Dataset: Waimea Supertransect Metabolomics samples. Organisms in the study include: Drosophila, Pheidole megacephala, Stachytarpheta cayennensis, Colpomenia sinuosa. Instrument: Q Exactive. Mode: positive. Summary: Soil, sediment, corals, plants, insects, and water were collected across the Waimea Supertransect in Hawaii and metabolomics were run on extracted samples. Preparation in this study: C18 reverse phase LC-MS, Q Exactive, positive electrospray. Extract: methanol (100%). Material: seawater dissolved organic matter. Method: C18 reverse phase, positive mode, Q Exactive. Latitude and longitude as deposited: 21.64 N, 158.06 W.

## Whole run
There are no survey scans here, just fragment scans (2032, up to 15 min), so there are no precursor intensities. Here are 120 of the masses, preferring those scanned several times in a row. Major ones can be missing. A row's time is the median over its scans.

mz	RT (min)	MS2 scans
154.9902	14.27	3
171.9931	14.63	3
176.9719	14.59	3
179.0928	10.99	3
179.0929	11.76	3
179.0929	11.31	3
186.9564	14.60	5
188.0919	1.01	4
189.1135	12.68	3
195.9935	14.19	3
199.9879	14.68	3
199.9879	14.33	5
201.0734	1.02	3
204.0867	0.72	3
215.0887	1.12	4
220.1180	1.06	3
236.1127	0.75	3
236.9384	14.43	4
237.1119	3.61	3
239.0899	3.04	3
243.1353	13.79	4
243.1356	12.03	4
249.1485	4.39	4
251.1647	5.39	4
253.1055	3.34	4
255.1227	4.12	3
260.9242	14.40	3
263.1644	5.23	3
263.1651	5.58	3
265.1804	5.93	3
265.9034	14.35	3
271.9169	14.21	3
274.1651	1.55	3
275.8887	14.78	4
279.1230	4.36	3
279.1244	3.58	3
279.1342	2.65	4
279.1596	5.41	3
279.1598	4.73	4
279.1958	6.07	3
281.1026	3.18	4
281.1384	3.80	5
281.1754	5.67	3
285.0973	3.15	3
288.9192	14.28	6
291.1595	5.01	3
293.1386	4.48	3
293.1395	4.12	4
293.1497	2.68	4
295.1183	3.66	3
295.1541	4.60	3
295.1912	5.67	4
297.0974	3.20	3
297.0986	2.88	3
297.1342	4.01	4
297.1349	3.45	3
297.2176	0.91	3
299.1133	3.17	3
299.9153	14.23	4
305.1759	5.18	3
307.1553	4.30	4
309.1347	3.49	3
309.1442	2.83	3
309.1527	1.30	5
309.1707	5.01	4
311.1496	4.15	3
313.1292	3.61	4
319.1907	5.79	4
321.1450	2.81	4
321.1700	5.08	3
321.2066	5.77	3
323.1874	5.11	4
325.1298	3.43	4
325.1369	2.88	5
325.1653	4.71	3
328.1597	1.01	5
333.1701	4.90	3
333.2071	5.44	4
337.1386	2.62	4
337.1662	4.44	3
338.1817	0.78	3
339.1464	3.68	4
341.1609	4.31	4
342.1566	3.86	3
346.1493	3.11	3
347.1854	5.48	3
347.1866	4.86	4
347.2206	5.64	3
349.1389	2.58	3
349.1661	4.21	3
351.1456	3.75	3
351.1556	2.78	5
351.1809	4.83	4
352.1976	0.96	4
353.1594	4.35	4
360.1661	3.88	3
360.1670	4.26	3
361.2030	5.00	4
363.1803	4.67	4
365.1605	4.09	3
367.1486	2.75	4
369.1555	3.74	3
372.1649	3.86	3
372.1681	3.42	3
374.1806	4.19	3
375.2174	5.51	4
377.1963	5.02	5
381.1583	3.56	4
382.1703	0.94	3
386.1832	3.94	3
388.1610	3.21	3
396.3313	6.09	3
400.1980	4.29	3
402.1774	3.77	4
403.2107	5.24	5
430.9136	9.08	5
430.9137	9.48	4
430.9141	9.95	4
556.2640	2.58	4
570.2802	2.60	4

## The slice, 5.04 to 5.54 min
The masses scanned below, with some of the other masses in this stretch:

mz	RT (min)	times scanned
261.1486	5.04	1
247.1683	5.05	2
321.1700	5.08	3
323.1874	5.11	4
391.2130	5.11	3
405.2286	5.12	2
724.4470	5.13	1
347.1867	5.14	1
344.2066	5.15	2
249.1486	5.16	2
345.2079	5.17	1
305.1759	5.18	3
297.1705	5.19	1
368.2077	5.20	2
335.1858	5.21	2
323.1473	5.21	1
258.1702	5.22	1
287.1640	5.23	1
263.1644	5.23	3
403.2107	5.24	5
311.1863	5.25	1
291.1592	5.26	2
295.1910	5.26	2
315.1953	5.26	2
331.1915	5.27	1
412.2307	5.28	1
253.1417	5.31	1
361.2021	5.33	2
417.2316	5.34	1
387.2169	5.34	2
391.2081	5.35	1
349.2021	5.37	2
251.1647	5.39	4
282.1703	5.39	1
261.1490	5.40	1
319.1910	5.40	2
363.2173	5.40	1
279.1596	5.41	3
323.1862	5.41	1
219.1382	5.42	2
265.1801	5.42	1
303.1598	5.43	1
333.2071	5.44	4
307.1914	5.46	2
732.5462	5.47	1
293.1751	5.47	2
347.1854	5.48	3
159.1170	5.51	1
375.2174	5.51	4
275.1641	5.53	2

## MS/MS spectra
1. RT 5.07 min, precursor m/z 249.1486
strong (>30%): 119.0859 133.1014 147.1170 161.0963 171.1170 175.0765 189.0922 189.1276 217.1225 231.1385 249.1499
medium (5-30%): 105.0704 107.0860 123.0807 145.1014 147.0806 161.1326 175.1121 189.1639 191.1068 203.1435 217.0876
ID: Composition C15H21O3+; not identified further.
Peak formulas, by exact mass:
- 105.0704 = C8H9+
- 107.0860 = C8H11+
- 119.0859 = C9H11+
- 123.0807 = C8H11O+
- 133.1014 = C10H13+
- 145.1014 = C11H13+
- 147.0806 = C10H11O+
- 147.1170 = C11H15+
- 161.0963 = C11H13O+ (C4H8O2 lost)
- 161.1326 = C12H17+ (C3H4O3 lost)
- 171.1170 = C13H15+ (C2H6O3 lost)
- 175.0765 = C11H11O2+ (C4H10O lost)
- 175.1121 = C12H15O+ (C3H6O2 lost)
- 189.0922 = C12H13O2+ (C3H8O lost)
- 189.1276 = C13H17O+ (C2H4O2 lost)
- 191.1068 = C12H15O2+ (C3H6O lost)
- 203.1435 = C14H19O+ (CH2O2 lost)
- 217.1225 = C14H17O2+ (CH4O lost)
- 231.1385 = C15H19O2+ (H2O lost)
- 249.1499 = C15H21O3+ precursor

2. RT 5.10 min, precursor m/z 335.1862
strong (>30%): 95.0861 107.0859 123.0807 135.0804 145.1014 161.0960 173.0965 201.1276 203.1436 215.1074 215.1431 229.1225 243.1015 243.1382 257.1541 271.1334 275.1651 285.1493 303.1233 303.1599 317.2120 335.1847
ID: Composition C19H27O5+; not identified further.
Peak formulas, by exact mass:
- 95.0861 = C7H11+
- 107.0859 = C8H11+
- 123.0807 = C8H11O+
- 135.0804 = C9H11O+
- 145.1014 = C11H13+
- 161.0960 = C11H13O+
- 173.0965 = C12H13O+
- 201.1276 = C14H17O+
- 203.1436 = C14H19O+
- 215.1074 = C14H15O2+
- 215.1431 = C15H19O+
- 229.1225 = C15H17O2+
- 243.1382 = C16H19O2+ (C3H8O3 lost)
- 257.1541 = C17H21O2+ (C2H6O3 lost)
- 271.1334 = C17H19O3+
- 275.1651 = C17H23O3+ (C2H4O2 lost)
- 285.1493 = C18H21O3+
- 303.1599 = C18H23O4+ (CH4O lost)
- 335.1847 = C19H27O5+ precursor

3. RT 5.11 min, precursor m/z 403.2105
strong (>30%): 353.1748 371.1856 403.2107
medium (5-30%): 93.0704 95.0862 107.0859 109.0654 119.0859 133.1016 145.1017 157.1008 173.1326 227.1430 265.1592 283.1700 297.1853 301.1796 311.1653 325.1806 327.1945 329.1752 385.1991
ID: Losses from the precursor: CH4O to 371.1856. Ranked ion formulas (unconfirmed): C23H31O6+, score 0.88. Assuming C23H31O6+: fragment formulas: 371.1856 C22H27O5+, 353.1748 C22H25O4+, 329.1752 C20H25O4+, 325.1806 C21H25O3+, 311.1653 C20H23O3+, 301.1796 C19H25O3+, 297.1853 C20H25O2+, 283.1700 C19H23O2+, 265.1592 C19H21O+, 227.1430 C16H19O+, 173.1326 C13H17+, 145.1017 C11H13+, 133.1016 C10H13+, 119.0859 C9H11+, 109.0654 C7H9O+, 107.0859 C8H11+, 95.0862 C7H11+, 93.0704 C7H9+. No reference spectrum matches.

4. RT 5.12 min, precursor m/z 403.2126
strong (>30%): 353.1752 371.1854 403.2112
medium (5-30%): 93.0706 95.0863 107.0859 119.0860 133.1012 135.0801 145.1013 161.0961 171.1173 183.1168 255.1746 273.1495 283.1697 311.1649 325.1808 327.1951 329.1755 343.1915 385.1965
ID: Composition C23H31O6+; not identified further.
Peak formulas, by exact mass:
- 93.0706 = C7H9+
- 95.0863 = C7H11+
- 107.0859 = C8H11+
- 119.0860 = C9H11+
- 133.1012 = C10H13+
- 145.1013 = C11H13+
- 161.0961 = C11H13O+
- 171.1173 = C13H15+
- 183.1168 = C14H15+
- 255.1746 = C18H23O+
- 273.1495 = C17H21O3+
- 283.1697 = C19H23O2+
- 311.1649 = C20H23O3+ (C3H8O3 lost)
- 325.1808 = C21H25O3+ (C2H6O3 lost)
- 329.1755 = C20H25O4+ (C3H6O2 lost)
- 343.1915 = C21H27O4+ (C2H4O2 lost)
- 353.1752 = C22H25O4+
- 371.1854 = C22H27O5+ (CH4O lost)
- 403.2112 = C23H31O6+ precursor

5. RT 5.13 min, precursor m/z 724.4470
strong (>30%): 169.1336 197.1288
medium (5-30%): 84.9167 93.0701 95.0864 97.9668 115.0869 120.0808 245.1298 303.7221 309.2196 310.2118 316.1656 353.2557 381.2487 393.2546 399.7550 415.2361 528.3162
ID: Low-mass fragments fit 120.0808 C8H10N+, 115.0869 C5H11N2O+, 95.0864 C7H11+, 93.0701 C7H9+. No confident formula. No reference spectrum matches.

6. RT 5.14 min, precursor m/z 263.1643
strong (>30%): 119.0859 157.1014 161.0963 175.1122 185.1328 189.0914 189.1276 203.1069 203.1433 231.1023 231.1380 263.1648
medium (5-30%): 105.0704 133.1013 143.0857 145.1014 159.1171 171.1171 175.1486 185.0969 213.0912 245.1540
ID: Composition C16H23O3+; not identified further.
Peak formulas, by exact mass:
- 105.0704 = C8H9+
- 119.0859 = C9H11+
- 133.1013 = C10H13+
- 143.0857 = C11H11+
- 145.1014 = C11H13+
- 157.1014 = C12H13+
- 159.1171 = C12H15+
- 161.0963 = C11H13O+
- 171.1171 = C13H15+ (C3H8O3 lost)
- 175.1122 = C12H15O+ (C4H8O2 lost)
- 175.1486 = C13H19+ (C3H4O3 lost)
- 185.0969 = C13H13O+
- 185.1328 = C14H17+ (C2H6O3 lost)
- 189.0914 = C12H13O2+ (C4H10O lost)
- 189.1276 = C13H17O+ (C3H6O2 lost)
- 203.1069 = C13H15O2+ (C3H8O lost)
- 203.1433 = C14H19O+ (C2H4O2 lost)
- 231.1380 = C15H19O2+ (CH4O lost)
- 245.1540 = C16H21O2+ (H2O lost)
- 263.1648 = C16H23O3+ precursor

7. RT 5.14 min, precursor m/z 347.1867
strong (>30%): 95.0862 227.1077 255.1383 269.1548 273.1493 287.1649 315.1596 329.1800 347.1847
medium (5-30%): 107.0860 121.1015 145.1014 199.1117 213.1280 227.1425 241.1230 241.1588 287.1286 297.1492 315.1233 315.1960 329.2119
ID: Composition C20H27O5+; not identified further. Possibly formed in the source.
Peak formulas, by exact mass:
- 95.0862 = C7H11+
- 107.0860 = C8H11+
- 121.1015 = C9H13+
- 145.1014 = C11H13+
- 199.1117 = C14H15O+
- 213.1280 = C15H17O+
- 227.1077 = C15H15O2+
- 241.1230 = C16H17O2+
- 241.1588 = C17H21O+
- 255.1383 = C17H19O2+ (C3H8O3 lost)
- 269.1548 = C18H21O2+ (C2H6O3 lost)
- 273.1493 = C17H21O3+ (C3H6O2 lost)
- 287.1286 = C17H19O4+ (C3H8O lost)
- 287.1649 = C18H23O3+ (C2H4O2 lost)
- 297.1492 = C19H21O3+
- 315.1596 = C19H23O4+ (CH4O lost)
- 347.1847 = C20H27O5+ precursor

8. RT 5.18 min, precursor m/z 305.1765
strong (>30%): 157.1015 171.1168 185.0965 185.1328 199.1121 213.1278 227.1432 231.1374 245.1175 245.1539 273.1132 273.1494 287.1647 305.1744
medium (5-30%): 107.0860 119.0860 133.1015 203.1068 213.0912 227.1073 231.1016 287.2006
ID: Composition C18H25O4+; not identified further.
Peak formulas, by exact mass:
- 107.0860 = C8H11+
- 119.0860 = C9H11+
- 133.1015 = C10H13+
- 157.1015 = C12H13+
- 171.1168 = C13H15+
- 185.0965 = C13H13O+
- 185.1328 = C14H17+
- 199.1121 = C14H15O+
- 203.1068 = C13H15O2+
- 213.1278 = C15H17O+ (C3H8O3 lost)
- 227.1073 = C15H15O2+
- 227.1432 = C16H19O+ (C2H6O3 lost)
- 231.1016 = C14H15O3+ (C4H10O lost)
- 245.1175 = C15H17O3+ (C3H8O lost)
- 245.1539 = C16H21O2+ (C2H4O2 lost)
- 273.1494 = C17H21O3+ (CH4O lost)
- 287.1647 = C18H23O3+ (H2O lost)
- 305.1744 = C18H25O4+ precursor

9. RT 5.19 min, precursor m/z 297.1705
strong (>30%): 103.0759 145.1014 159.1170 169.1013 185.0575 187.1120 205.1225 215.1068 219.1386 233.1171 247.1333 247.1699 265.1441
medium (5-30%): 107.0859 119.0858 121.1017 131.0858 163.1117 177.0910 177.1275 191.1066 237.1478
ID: Likely formula C16H24O5 ([M+H]+, ion C16H25O5+).
Peak formulas, by exact mass:
- 103.0759 = C5H11O2+
- 107.0859 = C8H11+
- 119.0858 = C9H11+
- 121.1017 = C9H13+
- 131.0858 = C10H11+
- 145.1014 = C11H13+
- 159.1170 = C12H15+
- 163.1117 = C11H15O+
- 169.1013 = C13H13+
- 177.0910 = C11H13O2+
- 177.1275 = C12H17O+
- 187.1120 = C13H15O+
- 191.1066 = C12H15O2+
- 205.1225 = C13H17O2+ (C3H8O3 lost)
- 215.1068 = C14H15O2+
- 219.1386 = C14H19O2+ (C2H6O3 lost)
- 233.1171 = C14H17O3+
- 247.1333 = C15H19O3+
- 265.1441 = C15H21O4+ (CH4O lost)

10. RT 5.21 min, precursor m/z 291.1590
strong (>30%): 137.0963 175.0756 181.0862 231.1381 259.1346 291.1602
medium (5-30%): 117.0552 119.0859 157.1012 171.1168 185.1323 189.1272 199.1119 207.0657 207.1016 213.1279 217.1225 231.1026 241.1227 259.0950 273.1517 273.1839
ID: Composition C17H23O4+; not identified further.
Peak formulas, by exact mass:
- 117.0552 = C5H9O3+
- 119.0859 = C9H11+
- 137.0963 = C9H13O+
- 157.1012 = C12H13+
- 171.1168 = C13H15+
- 175.0756 = C11H11O2+
- 181.0862 = C10H13O3+
- 185.1323 = C14H17+
- 199.1119 = C14H15O+ (C3H8O3 lost)
- 207.0657 = C11H11O4+ (C6H12 lost)
- 207.1016 = C12H15O3+ (C5H8O lost)
- 213.1279 = C15H17O+ (C2H6O3 lost)
- 217.1225 = C14H17O2+ (C3H6O2 lost)
- 231.1026 = C14H15O3+ (C3H8O lost)
- 231.1381 = C15H19O2+ (C2H4O2 lost)
- 241.1227 = C16H17O2+
- 259.1346 = C16H19O3+ (CH4O lost)
- 291.1602 = C17H23O4+ precursor

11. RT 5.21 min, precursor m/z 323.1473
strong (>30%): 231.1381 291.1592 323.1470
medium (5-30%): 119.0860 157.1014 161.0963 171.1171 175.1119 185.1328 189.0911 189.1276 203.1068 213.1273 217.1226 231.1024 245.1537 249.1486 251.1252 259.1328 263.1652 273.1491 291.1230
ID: Ion formula probably C15H24NaO6+. This scan alone may not settle the call.
Peak formulas, by exact mass:
- 119.0860 = C9H11+
- 157.1014 = C12H13+
- 161.0963 = C11H13O+
- 171.1171 = C13H15+
- 175.1119 = C12H15O+
- 185.1328 = C14H17+
- 189.0911 = C12H13O2+
- 189.1276 = C13H17O+
- 203.1068 = C13H15O2+
- 217.1226 = C14H17O2+
- 231.1024 = C14H15O3+
- 231.1381 = C15H19O2+
- 245.1537 = C14H22NaO2+ (CH2O4 lost)
- 251.1252 = C12H20NaO4+ (C3H4O2 lost)
- 259.1328 = C14H20NaO3+ (CH2O2 + H2O lost)
- 291.1230 = C14H20NaO5+ (CH4O lost)
- 323.1470 = C15H24NaO6+ precursor

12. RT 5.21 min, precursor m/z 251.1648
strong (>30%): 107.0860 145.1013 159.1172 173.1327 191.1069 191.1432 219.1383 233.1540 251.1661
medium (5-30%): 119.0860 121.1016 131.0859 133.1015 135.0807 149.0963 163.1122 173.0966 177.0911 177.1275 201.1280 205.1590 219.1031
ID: Level 3: related to the [M+H]+ ion of Methyl jasmonate, CCC=CCC1C(=O)CCC1CC(=O)OC, with +C2H2 (+26.0157 Da). So [M+H]+ of C15H22O3. Probably C2H2 more (two carbons and a double bond); the site is not known. The link is tentative.
Peak formulas, by exact mass:
- 107.0860 = C8H11+
- 119.0860 = C9H11+
- 121.1016 = C9H13+
- 131.0859 = C10H11+
- 133.1015 = C10H13+
- 135.0807 = C9H11O+
- 145.1013 = C11H13+
- 149.0963 = C10H13O+
- 159.1172 = C12H15+ (C3H8O3 lost)
- 173.1327 = C13H17+ (C2H6O3 lost)
- 177.0911 = C11H13O2+ (C4H10O lost)
- 177.1275 = C12H17O+ (C3H6O2 lost)
- 191.1069 = C12H15O2+ (C3H8O lost)
- 191.1432 = C13H19O+ (C2H4O2 lost)
- 201.1280 = C14H17O+
- 219.1383 = C14H19O2+ (CH4O lost)
- 233.1540 = C15H21O2+ (H2O lost)
- 251.1661 = C15H23O3+ precursor

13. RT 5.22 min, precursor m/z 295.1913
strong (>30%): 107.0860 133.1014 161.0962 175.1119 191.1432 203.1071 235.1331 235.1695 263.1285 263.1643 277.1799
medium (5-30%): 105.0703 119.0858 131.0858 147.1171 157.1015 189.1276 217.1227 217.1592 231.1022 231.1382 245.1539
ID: Composition C17H27O4+; not identified further.
Peak formulas, by exact mass:
- 105.0703 = C8H9+
- 107.0860 = C8H11+
- 119.0858 = C9H11+
- 131.0858 = C10H11+
- 133.1014 = C10H13+
- 147.1171 = C11H15+
- 157.1015 = C12H13+
- 161.0962 = C11H13O+
- 175.1119 = C12H15O+
- 189.1276 = C13H17O+
- 191.1432 = C13H19O+
- 217.1227 = C14H17O2+
- 217.1592 = C15H21O+ (C2H6O3 lost)
- 231.1382 = C15H19O2+
- 235.1331 = C14H19O3+ (C3H8O lost)
- 235.1695 = C15H23O2+ (C2H4O2 lost)
- 245.1539 = C16H21O2+
- 263.1643 = C16H23O3+ (CH4O lost)
- 277.1799 = C17H25O3+ (H2O lost)

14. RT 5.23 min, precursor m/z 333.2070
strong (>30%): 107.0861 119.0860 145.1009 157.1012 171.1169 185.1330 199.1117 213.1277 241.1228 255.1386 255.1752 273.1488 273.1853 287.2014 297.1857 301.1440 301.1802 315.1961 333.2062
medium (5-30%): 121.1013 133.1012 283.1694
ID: Likely formula C20H28O4 ([M+H]+, ion C20H29O4+).
Peak formulas, by exact mass:
- 107.0861 = C8H11+
- 119.0860 = C9H11+
- 121.1013 = C9H13+
- 133.1012 = C10H13+
- 145.1009 = C11H13+
- 157.1012 = C12H13+
- 171.1169 = C13H15+
- 185.1330 = C14H17+
- 199.1117 = C14H15O+
- 213.1277 = C15H17O+
- 255.1386 = C17H19O2+
- 255.1752 = C18H23O+ (C2H6O3 lost)
- 273.1488 = C17H21O3+ (C3H8O lost)
- 273.1853 = C18H25O2+ (C2H4O2 lost)
- 283.1694 = C19H23O2+
- 287.2014 = C19H27O2+ (CH2O2 lost)
- 297.1857 = C20H25O2+ (2 H2O lost)
- 301.1802 = C19H25O3+ (CH4O lost)
- 315.1961 = C20H27O3+ (H2O lost)
- 333.2062 = C20H29O4+ precursor

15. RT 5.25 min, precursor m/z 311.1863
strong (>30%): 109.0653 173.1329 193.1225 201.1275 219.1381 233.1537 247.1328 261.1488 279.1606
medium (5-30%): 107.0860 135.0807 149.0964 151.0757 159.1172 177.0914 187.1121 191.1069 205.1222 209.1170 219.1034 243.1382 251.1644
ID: Likely formula C17H26O5 ([M+H]+, ion C17H27O5+).
Peak formulas, by exact mass:
- 107.0860 = C8H11+
- 109.0653 = C7H9O+
- 135.0807 = C9H11O+
- 149.0964 = C10H13O+
- 151.0757 = C9H11O2+
- 159.1172 = C12H15+
- 173.1329 = C13H17+
- 177.0914 = C11H13O2+
- 191.1069 = C12H15O2+
- 193.1225 = C12H17O2+
- 201.1275 = C14H17O+
- 205.1222 = C13H17O2+
- 219.1381 = C14H19O2+ (C3H8O3 lost)
- 233.1537 = C15H21O2+ (C2H6O3 lost)
- 243.1382 = C16H19O2+
- 247.1328 = C15H19O3+
- 251.1644 = C15H23O3+ (C2H4O2 lost)
- 261.1488 = C16H21O3+
- 279.1606 = C16H23O4+ (CH4O lost)

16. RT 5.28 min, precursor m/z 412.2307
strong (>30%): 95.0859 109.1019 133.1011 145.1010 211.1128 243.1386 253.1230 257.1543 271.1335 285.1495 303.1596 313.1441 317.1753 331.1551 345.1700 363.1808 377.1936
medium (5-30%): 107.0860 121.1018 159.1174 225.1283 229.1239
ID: Likely formula C21H30O7 ([M+NH4]+, ion C21H34NO7+).
Peak formulas, by exact mass:
- 95.0859 = C7H11+
- 107.0860 = C8H11+
- 109.1019 = C8H13+
- 121.1018 = C9H13+
- 133.1011 = C10H13+
- 145.1010 = C11H13+
- 159.1174 = C12H15+
- 211.1128 = C15H15O+
- 225.1283 = C16H17O+
- 285.1495 = C18H21O3+
- 303.1596 = C18H23O4+
- 313.1441 = C19H21O4+
- 317.1753 = C19H25O4+
- 331.1551 = C19H23O5+
- 345.1700 = C20H25O5+
- 363.1808 = C20H27O6+

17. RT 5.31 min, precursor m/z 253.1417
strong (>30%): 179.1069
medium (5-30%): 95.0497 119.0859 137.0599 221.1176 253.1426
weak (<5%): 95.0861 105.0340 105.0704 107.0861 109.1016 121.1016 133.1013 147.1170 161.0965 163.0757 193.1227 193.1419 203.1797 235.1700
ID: Likely formula C14H20O4 ([M+H]+, ion C14H21O4+).
Peak formulas, by exact mass:
- 95.0497 = C6H7O+
- 119.0859 = C9H11+
- 133.1013 = C10H13+
- 137.0599 = C8H9O2+
- 179.1069 = C11H15O2+ (C3H6O2 lost)
- 193.1227 = C12H17O2+ (C2H4O2 lost)
- 221.1176 = C13H17O3+ (CH4O lost)
- 253.1426 = C14H21O4+ precursor

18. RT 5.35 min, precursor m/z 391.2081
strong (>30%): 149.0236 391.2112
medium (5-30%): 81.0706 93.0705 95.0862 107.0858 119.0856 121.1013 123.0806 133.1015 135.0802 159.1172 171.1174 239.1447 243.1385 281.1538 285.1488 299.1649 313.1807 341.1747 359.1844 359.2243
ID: Losses from the precursor: CH4O to 359.1844. Low-mass fragments fit 171.1174 C13H15+, 159.1172 C12H15+, 133.1015 C10H13+, 121.1013 C9H13+, 119.0856 C9H11+, 107.0858 C8H11+, 95.0862 C7H11+, 93.0705 C7H9+, 81.0706 C6H9+. No confident formula. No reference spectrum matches.

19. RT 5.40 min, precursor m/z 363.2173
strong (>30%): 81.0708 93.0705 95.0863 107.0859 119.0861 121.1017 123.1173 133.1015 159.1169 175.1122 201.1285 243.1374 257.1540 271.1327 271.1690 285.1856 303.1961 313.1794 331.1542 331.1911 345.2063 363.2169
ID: Composition C21H31O5+; not identified further.
Possible structures for C21H30O5 [M+H]+ (probability):
- 0.15 ludongnin G, COC1OCC2(C)CCCC3(COC(=O)C45CC(CCC43)C(C)C5=O)C12
- 0.85 other
Peak formulas, by exact mass:
- 81.0708 = C6H9+
- 93.0705 = C7H9+
- 95.0863 = C7H11+
- 107.0859 = C8H11+
- 119.0861 = C9H11+
- 121.1017 = C9H13+
- 123.1173 = C9H15+
- 133.1015 = C10H13+
- 159.1169 = C12H15+
- 175.1122 = C12H15O+
- 201.1285 = C14H17O+
- 257.1540 = C17H21O2+
- 285.1856 = C19H25O2+ (C2H6O3 lost)
- 303.1961 = C19H27O3+ (C2H4O2 lost)
- 331.1911 = C20H27O4+ (CH4O lost)
- 345.2063 = C21H29O4+ (H2O lost)
- 363.2169 = C21H31O5+ precursor

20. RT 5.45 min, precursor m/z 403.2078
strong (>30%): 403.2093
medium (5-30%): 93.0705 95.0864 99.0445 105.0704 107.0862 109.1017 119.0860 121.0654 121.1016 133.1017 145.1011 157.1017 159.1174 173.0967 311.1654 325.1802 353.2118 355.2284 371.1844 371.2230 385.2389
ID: Ion formula probably C21H32NaO6+.
Peak formulas, by exact mass:
- 93.0705 = C7H9+
- 95.0864 = C7H11+
- 99.0445 = C5H7O2+
- 105.0704 = C8H9+
- 107.0862 = C8H11+
- 109.1017 = C8H13+
- 119.0860 = C9H11+
- 121.0654 = C8H9O+
- 121.1016 = C9H13+
- 133.1017 = C10H13+
- 145.1011 = C11H13+
- 157.1017 = C12H13+
- 159.1174 = C12H15+
- 173.0967 = C12H13O+
- 311.1654 = C20H23O3+
- 371.1844 = C20H28NaO5+ (CH4O lost)
- 403.2093 = C21H32NaO6+ precursor

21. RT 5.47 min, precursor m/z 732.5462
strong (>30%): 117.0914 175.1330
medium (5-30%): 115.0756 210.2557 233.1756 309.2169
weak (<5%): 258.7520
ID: Likely PPG (12), CC(O)COC(C)COC(C)COC(C)COC(C)COC(C)COC(C)COC(C)COC(C)COC(C)COC(C)COC(C)CO (C36H74O13, [M+NH4]+). Likely class: Organooxygen compounds.
Possible structures for C36H74O13 [M+NH4]+ (probability):
- 0.77 PPG (12), CC(O)COC(C)COC(C)COC(C)COC(C)COC(C)COC(C)COC(C)COC(C)COC(C)COC(C)COC(C)CO
- 0.23 other
Peak formulas, by exact mass:
- 115.0756 = C6H11O2+
- 117.0914 = C6H13O2+
- 175.1330 = C9H19O3+
- 233.1756 = C12H25O4+

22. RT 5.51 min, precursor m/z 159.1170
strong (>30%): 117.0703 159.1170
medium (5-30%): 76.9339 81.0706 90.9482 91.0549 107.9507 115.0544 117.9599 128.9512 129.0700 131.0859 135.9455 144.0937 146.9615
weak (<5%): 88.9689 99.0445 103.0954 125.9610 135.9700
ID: Composition C12H15+; not identified further. This scan alone may not settle the call.
Peak formulas, by exact mass:
- 81.0706 = C6H9+ (C6H6 lost)
- 91.0549 = C7H7+ (C5H8 lost)
- 115.0544 = C9H7+ (C3H8 lost)
- 117.0703 = C9H9+ (C3H6 lost)
- 129.0700 = C10H9+ (C2H6 lost)
- 131.0859 = C10H11+ (C2H4 lost)
- 144.0937 = C11H12+•
- 159.1170 = C12H15+ precursor

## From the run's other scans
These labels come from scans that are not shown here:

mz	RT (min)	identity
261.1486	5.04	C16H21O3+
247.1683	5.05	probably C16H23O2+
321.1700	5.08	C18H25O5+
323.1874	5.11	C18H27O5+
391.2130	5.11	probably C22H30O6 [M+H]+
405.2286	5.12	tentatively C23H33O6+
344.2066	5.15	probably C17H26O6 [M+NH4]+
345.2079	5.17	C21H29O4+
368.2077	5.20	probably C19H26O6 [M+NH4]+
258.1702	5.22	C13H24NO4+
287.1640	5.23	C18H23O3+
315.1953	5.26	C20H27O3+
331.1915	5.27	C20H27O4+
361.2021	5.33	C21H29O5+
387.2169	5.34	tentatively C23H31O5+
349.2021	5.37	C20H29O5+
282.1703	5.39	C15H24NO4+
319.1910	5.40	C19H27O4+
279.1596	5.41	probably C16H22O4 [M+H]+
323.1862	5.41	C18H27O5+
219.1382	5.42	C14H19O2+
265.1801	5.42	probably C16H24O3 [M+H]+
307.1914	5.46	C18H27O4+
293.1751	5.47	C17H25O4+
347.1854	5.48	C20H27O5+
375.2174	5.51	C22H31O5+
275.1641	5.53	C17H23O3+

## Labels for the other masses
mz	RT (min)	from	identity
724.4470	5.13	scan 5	unknown
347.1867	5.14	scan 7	C20H27O5+
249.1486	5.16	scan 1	C15H21O3+
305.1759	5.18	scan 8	C18H25O4+
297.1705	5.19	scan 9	probably C16H24O5 [M+H]+
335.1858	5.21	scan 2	C19H27O5+
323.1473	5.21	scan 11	tentatively C15H24NaO6+
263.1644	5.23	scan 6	C16H23O3+
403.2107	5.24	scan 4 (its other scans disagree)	C23H31O6+
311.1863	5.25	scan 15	probably C17H26O5 [M+H]+
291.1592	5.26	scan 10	C17H23O4+
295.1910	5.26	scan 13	C17H27O4+
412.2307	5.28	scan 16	probably C21H30O7 [M+NH4]+
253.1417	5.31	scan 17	probably C14H20O4 [M+H]+
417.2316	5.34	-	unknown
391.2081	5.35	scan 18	unknown
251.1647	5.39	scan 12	probably C15H22O3 [M+H]+
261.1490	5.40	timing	probably [M+H-H2O]+ of the molecule that gives 279.1596 (C16H22O4)
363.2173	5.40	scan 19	C21H31O5+
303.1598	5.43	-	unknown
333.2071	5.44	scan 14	probably C20H28O4 [M+H]+
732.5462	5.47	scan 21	likely PPG (12), C36H74O13 [M+NH4]+, usually a lab contaminant
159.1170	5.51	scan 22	probably C12H15+

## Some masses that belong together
- At 5.41 min, 2 masses probably come from one molecule, C16H22O4: 279.1596 [M+H]+ and 261.1490 [M+H-H2O]+.